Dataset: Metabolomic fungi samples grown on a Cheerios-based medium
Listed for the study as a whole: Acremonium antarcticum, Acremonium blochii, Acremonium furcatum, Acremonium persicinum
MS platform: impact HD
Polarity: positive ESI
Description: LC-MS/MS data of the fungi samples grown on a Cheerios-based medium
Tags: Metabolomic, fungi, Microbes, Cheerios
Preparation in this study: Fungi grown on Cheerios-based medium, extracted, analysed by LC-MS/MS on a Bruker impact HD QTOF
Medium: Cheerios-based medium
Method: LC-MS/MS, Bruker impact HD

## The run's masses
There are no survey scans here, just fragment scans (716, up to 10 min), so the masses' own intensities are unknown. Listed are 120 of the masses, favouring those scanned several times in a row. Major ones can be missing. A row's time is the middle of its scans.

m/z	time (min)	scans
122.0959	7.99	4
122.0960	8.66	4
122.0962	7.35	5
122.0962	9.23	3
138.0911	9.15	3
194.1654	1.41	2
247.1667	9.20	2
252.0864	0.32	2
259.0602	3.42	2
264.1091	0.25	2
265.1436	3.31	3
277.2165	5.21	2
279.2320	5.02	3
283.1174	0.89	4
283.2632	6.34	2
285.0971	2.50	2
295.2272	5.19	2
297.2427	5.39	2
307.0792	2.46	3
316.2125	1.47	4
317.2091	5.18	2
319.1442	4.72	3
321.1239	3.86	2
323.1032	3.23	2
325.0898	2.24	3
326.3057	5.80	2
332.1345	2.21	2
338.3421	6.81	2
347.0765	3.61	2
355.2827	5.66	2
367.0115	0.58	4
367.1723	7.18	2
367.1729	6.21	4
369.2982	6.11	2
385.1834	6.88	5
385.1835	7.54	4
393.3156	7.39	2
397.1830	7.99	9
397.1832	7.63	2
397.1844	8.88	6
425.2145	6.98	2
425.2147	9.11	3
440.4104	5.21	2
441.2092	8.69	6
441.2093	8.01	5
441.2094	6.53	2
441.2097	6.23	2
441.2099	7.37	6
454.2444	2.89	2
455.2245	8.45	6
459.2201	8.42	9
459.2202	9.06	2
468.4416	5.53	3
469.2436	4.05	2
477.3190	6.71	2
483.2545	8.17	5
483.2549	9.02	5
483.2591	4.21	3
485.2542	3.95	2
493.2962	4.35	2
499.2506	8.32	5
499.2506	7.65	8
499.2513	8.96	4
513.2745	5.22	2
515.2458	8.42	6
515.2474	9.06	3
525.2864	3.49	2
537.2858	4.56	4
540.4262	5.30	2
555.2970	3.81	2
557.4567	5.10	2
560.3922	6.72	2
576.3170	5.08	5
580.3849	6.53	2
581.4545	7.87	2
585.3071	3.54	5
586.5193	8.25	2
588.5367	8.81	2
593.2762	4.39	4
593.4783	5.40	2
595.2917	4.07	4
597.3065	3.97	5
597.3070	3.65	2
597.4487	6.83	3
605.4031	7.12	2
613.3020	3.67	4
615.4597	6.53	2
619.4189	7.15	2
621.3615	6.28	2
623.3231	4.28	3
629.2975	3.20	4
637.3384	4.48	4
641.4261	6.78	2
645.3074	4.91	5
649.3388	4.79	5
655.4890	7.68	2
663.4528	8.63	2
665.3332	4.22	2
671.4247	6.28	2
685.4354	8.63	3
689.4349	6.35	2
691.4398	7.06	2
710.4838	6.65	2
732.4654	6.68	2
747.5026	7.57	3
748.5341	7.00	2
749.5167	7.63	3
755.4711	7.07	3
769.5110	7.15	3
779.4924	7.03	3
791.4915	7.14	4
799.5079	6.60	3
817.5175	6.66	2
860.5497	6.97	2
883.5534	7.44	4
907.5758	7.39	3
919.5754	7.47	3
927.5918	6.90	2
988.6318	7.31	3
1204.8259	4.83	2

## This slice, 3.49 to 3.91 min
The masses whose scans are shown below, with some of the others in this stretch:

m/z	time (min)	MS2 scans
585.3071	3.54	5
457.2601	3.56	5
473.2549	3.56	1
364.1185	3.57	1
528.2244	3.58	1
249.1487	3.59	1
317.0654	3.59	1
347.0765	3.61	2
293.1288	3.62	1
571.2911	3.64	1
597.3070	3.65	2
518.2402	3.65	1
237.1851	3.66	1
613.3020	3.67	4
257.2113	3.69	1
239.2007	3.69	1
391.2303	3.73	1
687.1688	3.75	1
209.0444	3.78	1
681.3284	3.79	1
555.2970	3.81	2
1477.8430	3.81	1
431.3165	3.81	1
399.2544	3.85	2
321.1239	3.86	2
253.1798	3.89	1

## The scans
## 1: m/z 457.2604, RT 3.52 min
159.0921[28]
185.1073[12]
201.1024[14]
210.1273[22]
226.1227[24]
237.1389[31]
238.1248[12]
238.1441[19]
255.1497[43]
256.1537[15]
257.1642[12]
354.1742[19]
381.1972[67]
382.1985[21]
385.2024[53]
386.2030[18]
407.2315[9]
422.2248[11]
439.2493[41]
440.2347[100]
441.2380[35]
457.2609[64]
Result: The ion is C28H33N4O2+.

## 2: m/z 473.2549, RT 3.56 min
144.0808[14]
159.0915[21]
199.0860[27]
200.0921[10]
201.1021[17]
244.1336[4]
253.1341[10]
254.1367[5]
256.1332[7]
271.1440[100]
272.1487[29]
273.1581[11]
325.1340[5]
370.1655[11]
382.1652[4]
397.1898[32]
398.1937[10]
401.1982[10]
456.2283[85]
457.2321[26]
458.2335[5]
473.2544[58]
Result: Ion formula probably C28H33N4O3+. Confidence 0.67.
Peak formulas, by exact mass: 144.0808 = C10H10N+; 159.0915 = C10H11N2+; 199.0860 = C12H11N2O+; 201.1021 = C12H13N2O+; 244.1336 = C15H18NO2+; 253.1341 = C16H17N2O+; 256.1332 = C16H18NO2+; 271.1440 = C16H19N2O2+; 325.1340 = C22H17N2O+ loss of C6H16N2O2; 397.1898 = C26H25N2O2+ loss of C2H8N2O; 456.2283 = C28H30N3O3+ loss of NH3; 473.2544 = C28H33N4O3+ (precursor)

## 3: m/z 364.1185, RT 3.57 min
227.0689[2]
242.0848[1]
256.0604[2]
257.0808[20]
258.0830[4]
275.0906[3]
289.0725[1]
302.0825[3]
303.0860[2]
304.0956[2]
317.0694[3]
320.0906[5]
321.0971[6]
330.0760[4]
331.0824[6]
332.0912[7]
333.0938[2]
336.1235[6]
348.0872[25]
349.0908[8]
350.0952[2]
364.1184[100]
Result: Ion C21H18NO5+, likely [M+H]+ of C21H17NO5; structure open. Confidence 0.88.
Ranked candidates for C21H17NO5 [M+H]+: COc1ccc2cc3c(O)[nH]cc3c(-c3ccc4c(c3)OCO4)c2c1OC: 0.08; 2,3,13-trimethoxy-[1,3]benzodioxolo[5,6-c]phenanthridine, COc1cc2c(OC)nc3c4cc5c(cc4ccc3c2cc1OC)OCO5: 0.04; other: 0.88
Peak formulas, by exact mass: 256.0604 = C14H10NO4+ loss of C7H8O; 257.0808 = C15H13O4+ loss of C6H5NO; 275.0906 = C15H15O5+ loss of C6H3N; 304.0956 = C19H14NO3+ loss of C2H4O2; 320.0906 = C19H14NO4+ loss of C2H4O; 330.0760 = C20H12NO4+; 331.0824 = C20H13NO4+•; 332.0912 = C20H14NO4+ loss of CH4O; 336.1235 = C20H18NO4+ loss of CO; 348.0872 = C20H14NO5+ loss of CH4; 364.1184 = C21H18NO5+ (precursor)

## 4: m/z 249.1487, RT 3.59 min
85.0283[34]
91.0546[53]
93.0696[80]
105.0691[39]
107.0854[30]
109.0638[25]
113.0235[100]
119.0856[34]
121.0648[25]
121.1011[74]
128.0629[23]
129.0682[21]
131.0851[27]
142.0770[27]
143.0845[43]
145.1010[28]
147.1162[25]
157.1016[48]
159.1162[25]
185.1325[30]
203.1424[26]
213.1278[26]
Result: The ion is C15H21O3+. Confidence 1.00.
Peak formulas, by exact mass: 85.0283 = C4H5O2+ loss of C11H16O; 91.0546 = C7H7+ loss of C8H14O3; 93.0696 = C7H9+ loss of C8H12O3; 105.0691 = C8H9+ loss of C7H12O3; 107.0854 = C8H11+ loss of C7H10O3; 109.0638 = C7H9O+ loss of C8H12O2; 113.0235 = C5H5O3+ loss of C10H16; 119.0856 = C9H11+ loss of C6H10O3; 121.0648 = C8H9O+ loss of C7H12O2; 121.1011 = C9H13+ loss of C6H8O3; 128.0629 = C10H8+•; 131.0851 = C10H11+ loss of C5H10O3; 142.0770 = C11H10+•; 143.0845 = C11H11+ loss of C4H10O3; 145.1010 = C11H13+ loss of C4H8O3; 147.1162 = C11H15+ loss of C4H6O3; 157.1016 = C12H13+ loss of C3H8O3; 159.1162 = C12H15+ loss of C3H6O3; 185.1325 = C14H17+ loss of CH2O2 + H2O; 203.1424 = C14H19O+ loss of CH2O2; 213.1278 = C15H17O+ loss of 2 H2O

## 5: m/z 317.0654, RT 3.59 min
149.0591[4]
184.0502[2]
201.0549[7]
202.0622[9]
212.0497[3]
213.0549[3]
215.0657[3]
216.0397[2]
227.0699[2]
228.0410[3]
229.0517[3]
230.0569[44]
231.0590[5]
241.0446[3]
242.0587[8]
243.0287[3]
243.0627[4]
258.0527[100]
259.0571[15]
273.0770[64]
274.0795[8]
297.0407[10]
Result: The ion is C16H13O7+. Another ion of the same compound would help confirm this. Confidence 0.97.
Peak formulas, by exact mass: 149.0591 = C9H9O2+ loss of C7H4O5; 201.0549 = C12H9O3+ loss of C4H4O4; 230.0569 = C13H10O4+•; 258.0527 = C14H10O5+•

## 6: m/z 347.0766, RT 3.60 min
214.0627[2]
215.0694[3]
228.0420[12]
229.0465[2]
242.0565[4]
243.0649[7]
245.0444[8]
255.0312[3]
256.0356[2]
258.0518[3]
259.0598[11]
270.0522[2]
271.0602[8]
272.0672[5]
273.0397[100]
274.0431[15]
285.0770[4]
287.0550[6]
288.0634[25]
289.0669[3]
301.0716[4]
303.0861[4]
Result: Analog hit: Trypacidin | COC(=O)C1=CC(=O)C=C(OC)C12Oc1cc(C)cc(OC)c1C2=O | [M+H]+ | delta +1.9793 | +O -CH2. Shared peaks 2, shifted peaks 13. That gives C17H14O8 ([M+H]+). Treat the relationship as a lead only.
Peak formulas, by exact mass: 228.0420 = C13H8O4+•; 243.0649 = C14H11O4+ loss of C3H4O4; 245.0444 = C13H9O5+ loss of C4H6O3; 259.0598 = C14H11O5+ loss of C3H4O3; 271.0602 = C15H11O5+ loss of C2H4O3; 273.0397 = C14H9O6+ loss of C3H6O2; 287.0550 = C15H11O6+ loss of C2H4O2; 288.0634 = C15H12O6+•; 303.0861 = C16H15O6+ loss of CO2

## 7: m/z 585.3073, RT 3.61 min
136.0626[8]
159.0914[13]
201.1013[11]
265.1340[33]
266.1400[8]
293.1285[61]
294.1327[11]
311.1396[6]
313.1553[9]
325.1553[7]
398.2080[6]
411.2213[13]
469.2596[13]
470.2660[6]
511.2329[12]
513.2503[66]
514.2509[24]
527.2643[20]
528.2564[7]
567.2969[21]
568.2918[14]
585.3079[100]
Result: Neutral losses: H2O to 567.2969. By mass alone: 159.0914 C10H11N2+. Often a marker: 159.0914 (tryptophan immonium); isomers are possible. No confident formula. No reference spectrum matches.

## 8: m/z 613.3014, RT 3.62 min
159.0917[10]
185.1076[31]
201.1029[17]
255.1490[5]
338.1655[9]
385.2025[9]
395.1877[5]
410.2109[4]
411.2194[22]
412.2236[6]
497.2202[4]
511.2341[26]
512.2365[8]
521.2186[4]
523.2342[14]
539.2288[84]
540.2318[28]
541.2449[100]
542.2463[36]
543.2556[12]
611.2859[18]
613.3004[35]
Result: Ion formula probably C35H41N4O6+. Confidence 0.66.
Peak formulas, by exact mass: 159.0917 = C10H11N2+; 185.1076 = C12H13N2+; 201.1029 = C12H13N2O+; 255.1490 = C16H19N2O+; 338.1655 = C23H20N3+; 385.2025 = C24H25N4O+; 410.2109 = C28H28NO2+; 411.2194 = C28H29NO2+•; 511.2341 = C30H31N4O4+ loss of C5H10O2; 523.2342 = C31H31N4O4+ loss of C4H10O2; 539.2288 = C31H31N4O5+ loss of C4H10O; 541.2449 = C31H33N4O5+ loss of C4H8O; 613.3004 = C35H41N4O6+ (precursor)

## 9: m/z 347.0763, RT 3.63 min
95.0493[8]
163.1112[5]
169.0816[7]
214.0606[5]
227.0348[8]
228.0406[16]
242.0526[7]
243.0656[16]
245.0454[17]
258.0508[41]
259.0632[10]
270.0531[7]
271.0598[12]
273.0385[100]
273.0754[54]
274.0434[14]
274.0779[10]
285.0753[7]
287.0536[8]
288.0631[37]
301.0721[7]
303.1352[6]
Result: Ion C17H15O8+, likely [M+H]+ of C17H14O8; structure open. Confidence 0.92.
Ranked candidates for C17H14O8 [M+H]+: COC(=O)C1=CC(=O)C=C(OC)C12OC(=O)c1c(O)cc(C)cc1O2: 0.14; other: 0.86
Peak formulas, by exact mass: 95.0493 = C6H7O+; 228.0406 = C13H8O4+•; 243.0656 = C14H11O4+ loss of C3H4O4; 271.0598 = C15H11O5+ loss of C2H4O3; 273.0385 = C14H9O6+ loss of C3H6O2; 273.0754 = C15H13O5+ loss of C2H2O3; 285.0753 = C16H13O5+ loss of CH2O3; 288.0631 = C15H12O6+•

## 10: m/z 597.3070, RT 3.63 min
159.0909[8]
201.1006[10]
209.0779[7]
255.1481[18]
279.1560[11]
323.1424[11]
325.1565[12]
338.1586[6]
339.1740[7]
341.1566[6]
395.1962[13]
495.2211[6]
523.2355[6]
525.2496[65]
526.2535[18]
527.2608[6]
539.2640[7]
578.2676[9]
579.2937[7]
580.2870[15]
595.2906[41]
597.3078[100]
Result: Level 4: C28H37FN10O4 | [M+H]+.
Peak formulas, by exact mass: 159.0909 = C10H11N2+; 209.0779 = C7H9N6O2+; 279.1560 = C12H19N6O2+; 495.2211 = C22H27N10O4+ loss of C6H11F; 525.2496 = C26H32FN7O4+•; 527.2608 = C27H31N10O2+; 539.2640 = C25H32FN10O3+ loss of C3H6O; 579.2937 = C28H36FN10O3+ loss of H2O; 597.3078 = C28H38FN10O4+ (precursor)

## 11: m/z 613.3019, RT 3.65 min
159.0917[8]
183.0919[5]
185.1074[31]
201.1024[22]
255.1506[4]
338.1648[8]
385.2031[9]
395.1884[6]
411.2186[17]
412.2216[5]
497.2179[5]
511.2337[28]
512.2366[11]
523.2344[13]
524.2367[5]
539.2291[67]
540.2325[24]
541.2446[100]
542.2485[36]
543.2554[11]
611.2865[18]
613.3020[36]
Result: Ion formula probably C35H41N4O6+. Confidence 0.66.
Peak formulas, by exact mass: 159.0917 = C10H11N2+; 183.0919 = C12H11N2+; 185.1074 = C12H13N2+; 201.1024 = C12H13N2O+; 338.1648 = C23H20N3+; 411.2186 = C26H27N4O+; 497.2179 = C29H29N4O4+ loss of C6H12O2; 511.2337 = C30H31N4O4+ loss of C5H10O2; 523.2344 = C31H31N4O4+ loss of C4H10O2; 539.2291 = C31H31N4O5+ loss of C4H10O; 541.2446 = C31H33N4O5+ loss of C4H8O; 613.3020 = C35H41N4O6+ (precursor)

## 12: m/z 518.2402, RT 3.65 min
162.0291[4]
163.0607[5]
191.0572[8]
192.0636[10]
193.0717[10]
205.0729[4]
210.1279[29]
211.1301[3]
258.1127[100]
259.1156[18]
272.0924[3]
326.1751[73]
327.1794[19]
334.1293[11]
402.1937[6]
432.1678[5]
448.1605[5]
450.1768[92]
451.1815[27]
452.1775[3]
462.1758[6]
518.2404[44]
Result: Neutral losses: C5H8 to 450.1768. No confident formula. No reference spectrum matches.

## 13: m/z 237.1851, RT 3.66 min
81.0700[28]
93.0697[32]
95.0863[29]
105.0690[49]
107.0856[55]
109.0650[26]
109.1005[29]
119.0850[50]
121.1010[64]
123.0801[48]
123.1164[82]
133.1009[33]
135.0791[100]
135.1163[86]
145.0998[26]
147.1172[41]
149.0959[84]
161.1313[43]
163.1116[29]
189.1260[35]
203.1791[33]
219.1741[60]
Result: Ion C15H25O2+, likely [M+H]+ of C15H24O2; structure open. Confidence 0.95. Likely class: Prenol lipids.
Peak formulas, by exact mass: 81.0700 = C6H9+ loss of C9H16O2; 93.0697 = C7H9+ loss of C8H16O2; 95.0863 = C7H11+ loss of C8H14O2; 105.0690 = C8H9+ loss of C7H16O2; 107.0856 = C8H11+ loss of C7H14O2; 109.0650 = C7H9O+ loss of C8H16O; 109.1005 = C8H13+ loss of C7H12O2; 119.0850 = C9H11+ loss of C6H14O2; 121.1010 = C9H13+ loss of C6H12O2; 123.0801 = C8H11O+ loss of C7H14O; 123.1164 = C9H15+ loss of C6H10O2; 133.1009 = C10H13+ loss of C5H12O2; 135.1163 = C10H15+ loss of C5H10O2; 147.1172 = C11H15+ loss of C4H10O2; 149.0959 = C10H13O+ loss of C5H12O; 161.1313 = C12H17+ loss of C3H8O2; 163.1116 = C11H15O+ loss of C4H10O; 219.1741 = C15H23O+ loss of H2O

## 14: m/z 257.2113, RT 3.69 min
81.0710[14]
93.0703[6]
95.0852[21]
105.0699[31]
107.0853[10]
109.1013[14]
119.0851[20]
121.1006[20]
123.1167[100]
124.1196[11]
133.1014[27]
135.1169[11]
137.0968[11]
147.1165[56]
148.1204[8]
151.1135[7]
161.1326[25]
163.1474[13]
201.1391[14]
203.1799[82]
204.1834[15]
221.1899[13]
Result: Ion C15H29O3+, likely [M+H]+ of C15H28O3; structure open. Confidence 0.91.
Ranked candidates for C15H28O3 [M+H]+: 1beta,4beta,7alpha-trihydroxyeudesmane, CC(C)C1(O)CCC2(C)C(O)CCC(C)(O)C2C1: 0.08; Mucrolidin, CC(C)C1CCC2(C)C(O)CCC(C)(O)C2C1O: 0.03; other: 0.89
Peak formulas, by exact mass: 93.0703 = C7H9+; 95.0852 = C7H11+ loss of C8H18O3; 105.0699 = C8H9+; 107.0853 = C8H11+; 109.1013 = C8H13+ loss of C7H16O3; 119.0851 = C9H11+; 121.1006 = C9H13+; 123.1167 = C9H15+ loss of C6H14O3; 133.1014 = C10H13+; 135.1169 = C10H15+; 137.0968 = C9H13O+; 161.1326 = C12H17+; 163.1474 = C12H19+; 203.1799 = C15H23+ loss of 3 H2O; 221.1899 = C15H25O+ loss of 2 H2O

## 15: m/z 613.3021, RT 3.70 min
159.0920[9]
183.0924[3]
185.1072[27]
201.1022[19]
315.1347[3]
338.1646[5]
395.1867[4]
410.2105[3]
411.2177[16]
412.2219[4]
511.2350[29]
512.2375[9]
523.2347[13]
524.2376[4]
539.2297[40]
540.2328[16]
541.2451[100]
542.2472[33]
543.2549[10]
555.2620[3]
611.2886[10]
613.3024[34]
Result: Ion formula probably C35H41N4O6+. Confidence 0.66.
Peak formulas, by exact mass: 159.0920 = C10H11N2+; 185.1072 = C12H13N2+; 201.1022 = C12H13N2O+; 338.1646 = C23H20N3+; 395.1867 = C25H23N4O+; 541.2451 = C31H33N4O5+ loss of C4H8O; 613.3024 = C35H41N4O6+ (precursor)

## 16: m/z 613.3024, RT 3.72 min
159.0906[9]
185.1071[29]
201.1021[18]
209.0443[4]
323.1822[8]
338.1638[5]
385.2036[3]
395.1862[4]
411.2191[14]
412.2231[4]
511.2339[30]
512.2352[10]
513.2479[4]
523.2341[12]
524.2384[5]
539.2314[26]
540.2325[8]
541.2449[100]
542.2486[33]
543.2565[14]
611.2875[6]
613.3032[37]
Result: Ion formula probably C35H41N4O6+. Confidence 0.66.
Peak formulas, by exact mass: 159.0906 = C10H11N2+; 185.1071 = C12H13N2+; 201.1021 = C12H13N2O+; 338.1638 = C23H20N3+; 411.2191 = C28H29NO2+•; 511.2339 = C30H31N4O4+ loss of C5H10O2; 523.2341 = C31H31N4O4+ loss of C4H10O2; 539.2314 = C33H33NO6+•; 541.2449 = C31H33N4O5+ loss of C4H8O; 613.3032 = C35H41N4O6+ (precursor)

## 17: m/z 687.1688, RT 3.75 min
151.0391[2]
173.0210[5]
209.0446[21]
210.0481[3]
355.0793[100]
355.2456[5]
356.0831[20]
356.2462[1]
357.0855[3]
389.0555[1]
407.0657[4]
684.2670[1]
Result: The ion is C34H32NaO14+. Confidence 0.98.
Peak formulas, by exact mass: 173.0210 = C8H6NaO3+; 209.0446 = C10H9O5+; 355.0793 = C17H16NaO7+

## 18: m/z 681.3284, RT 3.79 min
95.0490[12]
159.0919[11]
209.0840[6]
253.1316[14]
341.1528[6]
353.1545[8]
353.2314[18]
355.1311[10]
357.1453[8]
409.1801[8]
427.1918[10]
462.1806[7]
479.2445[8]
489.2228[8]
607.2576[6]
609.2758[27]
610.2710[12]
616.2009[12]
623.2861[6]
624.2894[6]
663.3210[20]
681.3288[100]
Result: By mass alone: 159.0919 C10H11N2+, 95.0490 C6H7O+. Often a marker: 159.0919 (tryptophan immonium); isomers are possible. No confident formula. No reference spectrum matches.

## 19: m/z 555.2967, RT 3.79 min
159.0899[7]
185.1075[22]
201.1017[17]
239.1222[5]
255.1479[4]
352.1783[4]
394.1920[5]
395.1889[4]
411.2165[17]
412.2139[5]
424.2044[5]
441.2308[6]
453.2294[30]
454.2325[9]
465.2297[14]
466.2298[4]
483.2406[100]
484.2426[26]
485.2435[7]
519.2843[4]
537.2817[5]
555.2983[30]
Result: Ion formula probably C33H39N4O4+. Confidence 0.51.
Peak formulas, by exact mass: 185.1075 = C12H13N2+; 201.1017 = C12H13N2O+; 394.1920 = C26H24N3O+ loss of C7H15NO3; 411.2165 = C26H27N4O+ loss of C7H12O3; 424.2044 = C32H26N+; 441.2308 = C32H29N2+; 483.2406 = C31H33NO4+•; 555.2983 = C33H39N4O4+ (precursor)

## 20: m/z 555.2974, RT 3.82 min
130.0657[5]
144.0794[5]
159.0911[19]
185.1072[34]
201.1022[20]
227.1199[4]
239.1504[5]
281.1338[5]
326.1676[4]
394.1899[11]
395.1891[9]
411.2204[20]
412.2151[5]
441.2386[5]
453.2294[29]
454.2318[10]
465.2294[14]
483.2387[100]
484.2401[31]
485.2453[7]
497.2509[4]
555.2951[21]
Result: Ion formula probably C33H39N4O4+. Confidence 0.51.
Peak formulas, by exact mass: 130.0657 = C9H8N+; 159.0911 = C10H11N2+; 185.1072 = C12H13N2+; 201.1022 = C12H13N2O+; 239.1504 = C11H19N4O2+; 394.1899 = C26H24N3O+ loss of C7H15NO3; 411.2204 = C28H29NO2+•; 483.2387 = C29H31N4O3+ loss of C4H8O; 555.2951 = C33H39N4O4+ (precursor)

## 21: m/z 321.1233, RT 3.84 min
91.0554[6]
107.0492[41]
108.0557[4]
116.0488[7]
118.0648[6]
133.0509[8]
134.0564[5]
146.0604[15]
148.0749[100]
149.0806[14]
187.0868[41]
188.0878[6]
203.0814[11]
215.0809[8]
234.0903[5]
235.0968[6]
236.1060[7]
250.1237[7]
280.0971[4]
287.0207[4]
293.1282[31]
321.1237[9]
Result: Ion formula probably C19H17N2O3+. Confidence 0.70.
Peak formulas, by exact mass: 107.0492 = C7H7O+; 116.0488 = C8H6N+; 118.0648 = C8H8N+; 146.0604 = C9H8NO+ loss of C10H9NO2; 148.0749 = C9H10NO+ loss of C10H7NO2; 187.0868 = C11H11N2O+ loss of C8H6O2; 203.0814 = C11H11N2O2+ loss of C8H6O; 215.0809 = C12H11N2O2+ loss of C7H6O; 234.0903 = C16H12NO+ loss of C3H5NO2; 236.1060 = C16H14NO+ loss of C3H3NO2; 280.0971 = C17H14NO3+ loss of C2H3N; 293.1282 = C18H17N2O2+ loss of CO; 321.1237 = C19H17N2O3+ (precursor)

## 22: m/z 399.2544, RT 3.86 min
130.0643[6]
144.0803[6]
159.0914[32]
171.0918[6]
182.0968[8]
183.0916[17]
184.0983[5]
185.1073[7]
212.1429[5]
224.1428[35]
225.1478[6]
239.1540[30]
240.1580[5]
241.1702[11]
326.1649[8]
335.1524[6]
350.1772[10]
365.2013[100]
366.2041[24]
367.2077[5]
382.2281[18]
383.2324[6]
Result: Ion C26H31N4+, likely [M+H]+ of C26H30N4; structure open. Confidence 0.95.
Ranked candidates for C26H30N4 [M+H]+: Communesin K, CC(C)=CC1c2cccc3c2C24CCN1C1NCCC12c1ccccc1NC4N3C: 0.41; c1ccc2c3c([nH]c2c1)C(CCCCC1NCCc2c1[nH]c1ccccc21)NCC3: 0.11; CC1(C)CC23c4ccccc4NC2N2C(c4[nH]c5ccccc5c4CC2(C)C)C3N1: 0.03; other: 0.45
Peak formulas, by exact mass: 130.0643 = C9H8N+; 144.0803 = C10H10N+; 159.0914 = C10H11N2+; 171.0918 = C11H11N2+; 182.0968 = C13H12N+; 183.0916 = C12H11N2+; 185.1073 = C12H13N2+; 212.1429 = C15H18N+ loss of C11H13N3; 224.1428 = C16H18N+ loss of C10H13N3; 239.1540 = C16H19N2+ loss of C10H12N2; 241.1702 = C16H21N2+ loss of C10H10N2; 326.1649 = C22H20N3+ loss of C4H11N; 382.2281 = C26H28N3+ loss of NH3

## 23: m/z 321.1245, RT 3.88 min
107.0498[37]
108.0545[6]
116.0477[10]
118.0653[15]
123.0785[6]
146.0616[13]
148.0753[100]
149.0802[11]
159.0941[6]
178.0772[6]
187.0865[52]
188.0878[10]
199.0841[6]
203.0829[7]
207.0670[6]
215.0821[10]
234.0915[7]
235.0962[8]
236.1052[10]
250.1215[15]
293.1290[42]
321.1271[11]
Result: Ion formula probably C19H17N2O3+. Confidence 0.70.
Peak formulas, by exact mass: 107.0498 = C7H7O+; 118.0653 = C8H8N+; 148.0753 = C9H10NO+ loss of C10H7NO2; 187.0865 = C11H11N2O+ loss of C8H6O2; 215.0821 = C12H11N2O2+ loss of C7H6O; 234.0915 = C16H12NO+ loss of C3H5NO2; 250.1215 = C17H16NO+ loss of C2HNO2; 293.1290 = C18H17N2O2+ loss of CO

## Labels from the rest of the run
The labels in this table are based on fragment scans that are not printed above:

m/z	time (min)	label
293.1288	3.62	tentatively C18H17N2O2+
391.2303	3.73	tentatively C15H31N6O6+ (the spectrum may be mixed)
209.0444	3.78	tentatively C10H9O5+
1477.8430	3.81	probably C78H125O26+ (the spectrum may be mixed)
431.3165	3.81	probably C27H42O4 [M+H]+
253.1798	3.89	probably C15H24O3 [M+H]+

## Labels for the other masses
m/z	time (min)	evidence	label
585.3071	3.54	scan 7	unassigned
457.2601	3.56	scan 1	probably C28H33N4O2+
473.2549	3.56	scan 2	tentatively C28H33N4O3+
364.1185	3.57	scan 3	probably C21H17NO5 [M+H]+
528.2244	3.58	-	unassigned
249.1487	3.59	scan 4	C15H21O3+
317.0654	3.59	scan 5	probably C16H13O7+
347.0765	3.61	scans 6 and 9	probably C17H14O8 [M+H]+
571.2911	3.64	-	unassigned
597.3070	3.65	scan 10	probably C28H37FN10O4 [M+H]+
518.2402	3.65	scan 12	unassigned
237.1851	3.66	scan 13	probably C15H24O2 [M+H]+
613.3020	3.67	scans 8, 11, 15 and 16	tentatively C35H41N4O6+
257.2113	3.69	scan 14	probably C15H28O3 [M+H]+
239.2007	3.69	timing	probably [M+H-H2O]+ of the molecule that gives 257.2113 (C15H28O3)
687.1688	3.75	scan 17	C34H32NaO14+
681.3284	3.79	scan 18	unassigned
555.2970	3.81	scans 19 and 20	tentatively C33H39N4O4+
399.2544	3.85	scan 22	probably C26H30N4 [M+H]+
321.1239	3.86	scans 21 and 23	tentatively C19H17N2O3+

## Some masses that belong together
- At 3.69 min, 2 masses probably come from one molecule, C15H28O3: 257.2113 [M+H]+ and 239.2007 [M+H-H2O]+.